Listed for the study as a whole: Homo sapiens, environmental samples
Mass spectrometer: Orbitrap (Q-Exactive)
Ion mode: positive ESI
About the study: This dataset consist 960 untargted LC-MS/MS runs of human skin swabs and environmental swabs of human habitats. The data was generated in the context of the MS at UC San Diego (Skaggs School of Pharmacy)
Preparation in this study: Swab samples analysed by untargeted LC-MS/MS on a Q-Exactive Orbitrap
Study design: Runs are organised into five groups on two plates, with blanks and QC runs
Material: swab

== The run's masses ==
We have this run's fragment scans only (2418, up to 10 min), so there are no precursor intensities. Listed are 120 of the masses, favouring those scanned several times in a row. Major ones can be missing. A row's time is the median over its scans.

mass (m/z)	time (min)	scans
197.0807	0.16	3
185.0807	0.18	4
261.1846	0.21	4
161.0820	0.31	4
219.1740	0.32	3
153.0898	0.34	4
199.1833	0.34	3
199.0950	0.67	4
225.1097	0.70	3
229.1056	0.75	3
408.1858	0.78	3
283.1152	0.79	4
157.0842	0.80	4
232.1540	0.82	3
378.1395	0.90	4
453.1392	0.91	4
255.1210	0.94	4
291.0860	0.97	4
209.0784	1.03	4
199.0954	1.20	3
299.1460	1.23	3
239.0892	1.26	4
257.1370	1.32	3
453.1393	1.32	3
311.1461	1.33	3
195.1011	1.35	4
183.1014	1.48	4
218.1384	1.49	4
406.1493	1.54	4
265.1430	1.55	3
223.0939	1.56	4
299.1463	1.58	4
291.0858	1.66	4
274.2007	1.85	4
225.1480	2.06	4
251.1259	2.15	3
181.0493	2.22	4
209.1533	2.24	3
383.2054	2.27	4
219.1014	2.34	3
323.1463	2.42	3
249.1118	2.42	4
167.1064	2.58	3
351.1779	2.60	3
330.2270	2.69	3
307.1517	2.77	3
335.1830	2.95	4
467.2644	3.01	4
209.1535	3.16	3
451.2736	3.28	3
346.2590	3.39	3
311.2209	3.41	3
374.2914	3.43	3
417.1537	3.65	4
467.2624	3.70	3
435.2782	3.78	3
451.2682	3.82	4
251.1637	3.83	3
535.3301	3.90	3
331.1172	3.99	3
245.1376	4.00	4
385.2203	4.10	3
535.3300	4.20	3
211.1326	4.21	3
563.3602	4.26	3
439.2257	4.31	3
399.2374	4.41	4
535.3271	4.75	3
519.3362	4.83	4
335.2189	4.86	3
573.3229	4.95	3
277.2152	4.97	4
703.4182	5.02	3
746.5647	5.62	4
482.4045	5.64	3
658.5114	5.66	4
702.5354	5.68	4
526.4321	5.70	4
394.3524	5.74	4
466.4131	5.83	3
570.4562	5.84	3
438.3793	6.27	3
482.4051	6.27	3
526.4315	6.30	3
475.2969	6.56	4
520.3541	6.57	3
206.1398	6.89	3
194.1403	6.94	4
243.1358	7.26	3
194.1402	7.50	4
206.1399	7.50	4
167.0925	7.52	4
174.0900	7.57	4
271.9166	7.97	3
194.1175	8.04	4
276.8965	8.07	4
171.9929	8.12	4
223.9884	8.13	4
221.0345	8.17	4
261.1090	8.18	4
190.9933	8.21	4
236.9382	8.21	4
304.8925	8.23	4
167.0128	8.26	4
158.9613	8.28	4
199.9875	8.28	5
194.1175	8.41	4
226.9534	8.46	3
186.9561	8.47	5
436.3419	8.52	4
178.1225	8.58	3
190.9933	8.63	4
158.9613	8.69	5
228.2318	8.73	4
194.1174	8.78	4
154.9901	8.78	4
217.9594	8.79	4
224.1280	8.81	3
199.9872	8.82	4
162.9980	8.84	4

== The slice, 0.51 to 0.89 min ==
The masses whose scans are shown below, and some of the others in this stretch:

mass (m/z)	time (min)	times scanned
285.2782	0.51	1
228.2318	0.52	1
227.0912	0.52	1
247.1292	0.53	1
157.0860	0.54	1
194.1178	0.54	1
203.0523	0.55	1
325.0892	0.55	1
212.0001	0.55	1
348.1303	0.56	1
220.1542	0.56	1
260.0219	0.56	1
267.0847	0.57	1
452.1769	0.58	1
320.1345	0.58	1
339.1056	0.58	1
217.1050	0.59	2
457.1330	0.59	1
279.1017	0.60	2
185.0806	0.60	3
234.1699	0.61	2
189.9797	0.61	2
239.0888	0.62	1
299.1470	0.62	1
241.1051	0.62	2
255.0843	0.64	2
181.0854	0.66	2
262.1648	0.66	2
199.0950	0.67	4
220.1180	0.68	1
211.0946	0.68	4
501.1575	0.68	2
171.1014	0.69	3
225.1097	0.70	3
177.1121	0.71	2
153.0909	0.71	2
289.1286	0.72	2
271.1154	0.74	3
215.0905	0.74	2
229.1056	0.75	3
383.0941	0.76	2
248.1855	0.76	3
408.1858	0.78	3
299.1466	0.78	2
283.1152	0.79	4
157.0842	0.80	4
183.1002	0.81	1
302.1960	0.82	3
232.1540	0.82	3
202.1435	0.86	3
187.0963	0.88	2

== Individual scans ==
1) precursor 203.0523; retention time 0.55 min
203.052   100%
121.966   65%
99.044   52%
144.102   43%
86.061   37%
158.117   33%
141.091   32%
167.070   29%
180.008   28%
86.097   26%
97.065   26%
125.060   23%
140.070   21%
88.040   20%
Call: No formula scored well. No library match.

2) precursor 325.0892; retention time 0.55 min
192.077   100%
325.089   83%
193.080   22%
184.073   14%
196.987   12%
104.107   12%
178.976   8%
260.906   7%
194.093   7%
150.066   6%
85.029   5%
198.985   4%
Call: Fragment formulas: 198.985 C5H4NaO7+, 85.029 C4H5O2+. Tentative composition C13H18NaO8+. (p = 0.85)

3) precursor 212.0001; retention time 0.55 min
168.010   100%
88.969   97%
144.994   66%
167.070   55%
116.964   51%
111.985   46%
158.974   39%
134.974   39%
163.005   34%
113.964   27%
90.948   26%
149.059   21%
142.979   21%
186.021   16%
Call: Reads as iron adduct ion (FeC7H10NO3+). (p = 0.93)

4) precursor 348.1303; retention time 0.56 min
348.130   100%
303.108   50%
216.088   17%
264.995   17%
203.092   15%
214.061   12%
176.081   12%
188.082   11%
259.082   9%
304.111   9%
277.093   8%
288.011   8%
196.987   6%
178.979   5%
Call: Neutral losses: CH3NO to 303.108, C5H8O4 to 216.088. Likely Kinetin Riboside, OCC1OC(n2cnc3c(NCc4ccco4)ncnc32)C(O)C1O or a close isomer (C15H17N5O5, [M+H]+). (p = 0.89).
Chance of each structure for C15H17N5O5 [M+H]+:
- Kinetin Riboside, OCC1OC(n2cnc3c(NCc4ccco4)ncnc32)C(O)C1O: 47%
- CC#Cc1nc(N)c2c(C(N)=O)cn(C3OC(CO)C(O)C3O)c2n1: 6%
- other: 47%

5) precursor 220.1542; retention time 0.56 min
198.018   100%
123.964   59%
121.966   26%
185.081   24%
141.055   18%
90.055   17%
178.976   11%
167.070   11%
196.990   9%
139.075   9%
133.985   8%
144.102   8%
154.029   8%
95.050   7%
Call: Tentative composition C10H22NO4+. This scan alone may not settle the call. Much of the strong signal is not assigned to this ion.

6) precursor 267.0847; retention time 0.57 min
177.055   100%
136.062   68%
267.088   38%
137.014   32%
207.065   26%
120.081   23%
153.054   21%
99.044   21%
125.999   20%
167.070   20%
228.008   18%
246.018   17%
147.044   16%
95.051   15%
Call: Neutral losses: C2H4O2 to 207.065. By mass alone: 153.054 C8H9O3+, 136.062 C5H6N5+, 120.081 C8H10N+, 99.044 C5H7O2+. Commonly read as 136.062 (protonated adenine), 120.081 (phenylalanine immonium), though other structures fit. No formula scored well. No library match.

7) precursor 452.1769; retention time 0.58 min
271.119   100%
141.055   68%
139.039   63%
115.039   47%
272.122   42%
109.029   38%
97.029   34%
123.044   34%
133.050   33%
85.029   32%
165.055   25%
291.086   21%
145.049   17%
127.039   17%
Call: Fragment formulas: 271.119 C13H19O6+, 141.055 C7H9O3+, 139.039 C7H7O3+, 115.039 C5H7O3+. [M+NH4]+ of C18H26O12; a weak lead is COc1cc(OC2OC(COC3OCC(O)(CO)C3O)C(O)C(O)C2O)ccc1O or something close to it. (p = 0.51)

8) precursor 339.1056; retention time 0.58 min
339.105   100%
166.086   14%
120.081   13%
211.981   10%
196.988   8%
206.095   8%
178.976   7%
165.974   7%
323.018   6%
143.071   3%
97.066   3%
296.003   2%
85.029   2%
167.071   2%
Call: By mass alone: 120.081 C8H10N+. Commonly read as 120.081 (phenylalanine immonium), though other structures fit. No formula scored well. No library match.

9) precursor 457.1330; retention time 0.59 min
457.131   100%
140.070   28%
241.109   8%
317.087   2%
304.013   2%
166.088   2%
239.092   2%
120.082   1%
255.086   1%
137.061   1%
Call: Appears at about the same time as scan 7, and the two masses fit one molecule, C18H26O12, as [M+NH4]+ there and [M+Na]+ here. So this ion is probably C18H26NaO12+.

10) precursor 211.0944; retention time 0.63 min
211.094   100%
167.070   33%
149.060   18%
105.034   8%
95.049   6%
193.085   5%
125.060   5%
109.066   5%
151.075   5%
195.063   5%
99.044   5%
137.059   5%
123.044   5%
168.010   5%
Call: Neutral losses: H2O to 193.085. Tentative composition C9H16NaO4+. This scan alone may not settle the call.

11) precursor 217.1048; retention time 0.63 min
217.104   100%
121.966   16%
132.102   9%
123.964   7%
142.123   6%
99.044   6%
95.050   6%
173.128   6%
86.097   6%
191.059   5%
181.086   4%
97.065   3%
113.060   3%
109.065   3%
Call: By mass alone: 86.097 C5H12N+. Commonly read as 86.097 (leucine or isoleucine immonium), though other structures fit. No formula scored well. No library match.

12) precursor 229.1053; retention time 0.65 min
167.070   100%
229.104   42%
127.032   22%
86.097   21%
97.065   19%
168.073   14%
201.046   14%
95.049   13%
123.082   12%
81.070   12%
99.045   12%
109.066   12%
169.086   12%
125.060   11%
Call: By mass alone: 125.060 C7H9O2+, 86.097 C5H12N+. Commonly read as 86.097 (leucine or isoleucine immonium), though other structures fit. No formula scored well. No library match.

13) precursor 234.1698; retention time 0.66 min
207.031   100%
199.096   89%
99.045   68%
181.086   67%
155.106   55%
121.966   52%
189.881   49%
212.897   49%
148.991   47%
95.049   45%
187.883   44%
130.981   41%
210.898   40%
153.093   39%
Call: C11H24NO4+; most likely C11H20O4 as [M+NH4]+. No structure assigned. Much of the strong signal is not assigned to this ion.

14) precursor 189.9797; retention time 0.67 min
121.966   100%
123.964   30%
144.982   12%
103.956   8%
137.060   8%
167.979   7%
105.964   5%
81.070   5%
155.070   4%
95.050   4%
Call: Reads as inorganic or metal-containing ion. (p = 0.80)

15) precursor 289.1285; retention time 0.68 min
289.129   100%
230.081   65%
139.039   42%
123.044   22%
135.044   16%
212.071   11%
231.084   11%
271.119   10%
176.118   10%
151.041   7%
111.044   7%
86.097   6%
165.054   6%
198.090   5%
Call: Neutral losses: H2O to 271.119. C14H17N4O3+; most likely C14H16N4O3 as [M+H]+. No structure assigned. (p = 0.77)

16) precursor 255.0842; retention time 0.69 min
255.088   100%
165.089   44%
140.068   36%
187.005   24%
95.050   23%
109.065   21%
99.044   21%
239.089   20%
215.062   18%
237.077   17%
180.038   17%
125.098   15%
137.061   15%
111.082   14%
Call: By mass alone: 109.065 C7H9O+, 99.044 C5H7O2+, 95.050 C6H7O+. No formula scored well. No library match.

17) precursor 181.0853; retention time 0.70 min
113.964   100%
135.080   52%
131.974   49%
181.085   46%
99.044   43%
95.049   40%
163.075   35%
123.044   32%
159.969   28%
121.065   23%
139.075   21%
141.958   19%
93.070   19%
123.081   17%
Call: Neutral losses: H2O to 163.075, C2H2O to 139.075, C2H4O2 to 121.065. Fragment formulas: 163.075 C10H11O2+, 99.044 C5H7O2+, 95.049 C6H7O+. Tentative composition C10H13O3+. (p = 0.67)

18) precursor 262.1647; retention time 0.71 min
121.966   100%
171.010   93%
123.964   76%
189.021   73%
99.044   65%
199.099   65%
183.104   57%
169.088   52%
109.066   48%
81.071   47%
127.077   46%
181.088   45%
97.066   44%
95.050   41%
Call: Tentative composition C12H24NO5+. Much of the strong signal is not assigned to this ion.

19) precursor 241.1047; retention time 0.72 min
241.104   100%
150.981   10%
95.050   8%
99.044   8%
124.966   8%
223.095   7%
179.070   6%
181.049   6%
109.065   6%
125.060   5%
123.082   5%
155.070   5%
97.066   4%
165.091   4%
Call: Neutral losses: H2O to 223.095. Tentative composition C10H18NaO5+. Another ion of the same compound would help confirm this.

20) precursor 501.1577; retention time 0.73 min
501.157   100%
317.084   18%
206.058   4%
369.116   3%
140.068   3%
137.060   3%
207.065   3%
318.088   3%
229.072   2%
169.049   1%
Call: Neutral losses: C5H8O4 to 369.116. Fragments: 317.084 C11H18NaO9+, 137.060 C8H9O2+. [M+Na]+ of C20H30O13; a weak lead is COc1cc(OC)c(OC2OC(COC3OCC(O)(CO)C3O)C(O)C(O)C2O)c(OC)c1 or something close to it. (p = 0.51) Likely class: Organooxygen compounds.

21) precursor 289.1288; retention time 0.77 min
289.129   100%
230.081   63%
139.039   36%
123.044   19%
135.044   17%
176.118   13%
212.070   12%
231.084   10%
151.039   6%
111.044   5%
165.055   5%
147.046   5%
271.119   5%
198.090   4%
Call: C14H17N4O3+; most likely C14H16N4O3 as [M+H]+. No structure assigned. (p = 0.77)

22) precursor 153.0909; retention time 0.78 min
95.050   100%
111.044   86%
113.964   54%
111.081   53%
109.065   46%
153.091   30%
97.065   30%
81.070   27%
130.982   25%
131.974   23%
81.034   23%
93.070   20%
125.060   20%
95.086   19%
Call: Neutral losses: C2H4 to 125.060, C2H2O to 111.081, C3H6 to 111.044, C2H4O2 to 93.070. Assigned ions: 111.081 C7H11O+, 111.044 C6H7O2+, 109.065 C7H9O+, 95.050 C6H7O+. C9H13O2+; most likely C9H12O2 as [M+H]+. No structure assigned. (p = 0.70)

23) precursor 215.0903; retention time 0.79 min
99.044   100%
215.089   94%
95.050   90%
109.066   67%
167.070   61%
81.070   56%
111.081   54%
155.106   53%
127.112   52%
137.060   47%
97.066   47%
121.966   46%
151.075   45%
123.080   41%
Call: Neutral losses: CH2O2 + H2O to 151.075. By mass alone: 127.112 C8H15O+, 111.081 C7H11O+, 99.044 C5H7O2+, 95.050 C6H7O+, 81.070 C6H9+. No formula scored well. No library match.

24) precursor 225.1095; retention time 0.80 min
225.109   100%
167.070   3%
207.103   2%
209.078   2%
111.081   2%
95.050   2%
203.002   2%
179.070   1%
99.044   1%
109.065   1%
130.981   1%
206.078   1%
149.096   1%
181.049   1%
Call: Tentative composition C10H18NaO4+. This scan alone may not settle the call.

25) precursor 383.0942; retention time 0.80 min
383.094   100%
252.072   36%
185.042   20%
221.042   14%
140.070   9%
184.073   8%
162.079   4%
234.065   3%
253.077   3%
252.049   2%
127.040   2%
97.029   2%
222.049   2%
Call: Neutral losses: C6H10O5 to 221.042. Tentative composition C15H20NaO10+.

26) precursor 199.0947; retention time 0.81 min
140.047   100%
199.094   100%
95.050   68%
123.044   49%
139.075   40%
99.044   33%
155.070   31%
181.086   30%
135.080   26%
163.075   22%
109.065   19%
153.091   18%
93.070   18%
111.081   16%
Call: Neutral losses: H2O to 181.086. By mass alone: 155.070 C8H11O3+, 123.044 C7H7O2+. No formula scored well. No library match.

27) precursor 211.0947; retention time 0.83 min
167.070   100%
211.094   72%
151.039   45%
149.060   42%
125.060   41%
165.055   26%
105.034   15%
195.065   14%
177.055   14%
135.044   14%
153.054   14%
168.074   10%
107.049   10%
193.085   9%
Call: Tentative composition C9H16NaO4+. This scan alone may not settle the call.

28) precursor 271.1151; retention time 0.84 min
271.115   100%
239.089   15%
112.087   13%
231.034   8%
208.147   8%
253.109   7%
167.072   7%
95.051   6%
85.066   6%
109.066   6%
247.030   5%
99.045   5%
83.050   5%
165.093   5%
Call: Neutral losses: CH4O to 239.089. Tentative composition C11H20NaO6+. This spectrum alone may not be enough to confirm it.

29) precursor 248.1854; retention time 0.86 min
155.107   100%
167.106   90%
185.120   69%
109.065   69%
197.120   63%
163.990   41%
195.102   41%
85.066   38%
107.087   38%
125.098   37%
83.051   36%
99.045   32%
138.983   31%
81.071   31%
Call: Tentative composition C12H26NO4+. This scan alone may not settle the call. Much of the strong signal is not assigned to this ion.

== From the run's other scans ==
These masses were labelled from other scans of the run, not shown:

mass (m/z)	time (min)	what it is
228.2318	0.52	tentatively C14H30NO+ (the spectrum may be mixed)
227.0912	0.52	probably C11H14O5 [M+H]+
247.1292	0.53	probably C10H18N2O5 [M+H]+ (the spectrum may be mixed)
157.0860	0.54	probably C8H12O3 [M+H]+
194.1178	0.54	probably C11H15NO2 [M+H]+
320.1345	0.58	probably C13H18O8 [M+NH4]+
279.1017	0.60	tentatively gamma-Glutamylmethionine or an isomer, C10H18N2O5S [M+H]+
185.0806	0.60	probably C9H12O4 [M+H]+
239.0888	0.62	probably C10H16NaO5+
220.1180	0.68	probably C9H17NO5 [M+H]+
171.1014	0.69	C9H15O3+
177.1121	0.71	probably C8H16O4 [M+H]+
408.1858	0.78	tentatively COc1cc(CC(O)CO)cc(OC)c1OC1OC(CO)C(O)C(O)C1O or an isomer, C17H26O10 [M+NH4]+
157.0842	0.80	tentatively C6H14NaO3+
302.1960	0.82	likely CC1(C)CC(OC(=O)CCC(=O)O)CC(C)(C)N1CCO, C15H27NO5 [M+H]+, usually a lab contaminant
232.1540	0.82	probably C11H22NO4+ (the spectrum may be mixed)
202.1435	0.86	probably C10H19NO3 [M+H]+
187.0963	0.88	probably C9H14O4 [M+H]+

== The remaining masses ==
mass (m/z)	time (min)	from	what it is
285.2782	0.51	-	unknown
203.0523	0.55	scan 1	unknown
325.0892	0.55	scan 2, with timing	probably [M+Na]+ of the molecule that gives 320.1345 (C13H18O8)
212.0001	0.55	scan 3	probably an iron adduct ion
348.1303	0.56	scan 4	likely Kinetin Riboside or an isomer, C15H17N5O5 [M+H]+
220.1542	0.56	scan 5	tentatively C10H22NO4+ (the spectrum may be mixed)
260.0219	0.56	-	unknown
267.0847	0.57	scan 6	unknown
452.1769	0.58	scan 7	tentatively COc1cc(OC2OC(COC3OCC(O)(CO)C3O)C(O)C(O)C2O)ccc1O or an isomer, C18H26O12 [M+NH4]+
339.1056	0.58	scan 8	unknown
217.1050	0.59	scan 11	unknown
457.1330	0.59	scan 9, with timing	probably [M+Na]+ of the molecule that gives 452.1769 (C18H26O12)
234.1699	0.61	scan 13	probably C11H20O4 [M+NH4]+ (the spectrum may be mixed)
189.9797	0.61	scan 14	probably an inorganic or metal-containing ion
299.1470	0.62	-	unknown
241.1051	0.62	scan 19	tentatively C10H18NaO5+
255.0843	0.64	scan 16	unknown
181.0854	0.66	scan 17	tentatively C10H13O3+
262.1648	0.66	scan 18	tentatively C12H24NO5+ (the spectrum may be mixed)
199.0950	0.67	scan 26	unknown
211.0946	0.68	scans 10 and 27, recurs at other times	tentatively C9H16NaO4+ (perhaps background, or a peak's tail)
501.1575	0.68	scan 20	tentatively COc1cc(OC)c(OC2OC(COC3OCC(O)(CO)C3O)C(O)C(O)C2O)c(OC)c1 or an isomer, C20H30O13 [M+Na]+
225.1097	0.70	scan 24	tentatively C10H18NaO4+
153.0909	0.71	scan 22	probably C9H12O2 [M+H]+
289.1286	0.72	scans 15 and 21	probably C14H16N4O3 [M+H]+
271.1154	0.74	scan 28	tentatively C11H20NaO6+
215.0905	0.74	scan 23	unknown
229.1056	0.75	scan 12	unknown
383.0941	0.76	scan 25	tentatively C15H20NaO10+
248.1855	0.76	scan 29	tentatively C12H26NO4+ (the spectrum may be mixed)
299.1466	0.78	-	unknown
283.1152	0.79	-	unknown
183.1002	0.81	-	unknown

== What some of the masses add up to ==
- At 0.58 min, 2 masses probably come from one molecule, tentatively COc1cc(OC2OC(COC3OCC(O)(CO)C3O)C(O)C(O)C2O)ccc1O or an isomer (C18H26O12): 452.1769 [M+NH4]+ and 457.1330 [M+Na]+.
- At 0.58 min, 2 masses probably come from one molecule, C13H18O8: 320.1345 [M+NH4]+ and 325.0892 [M+Na]+.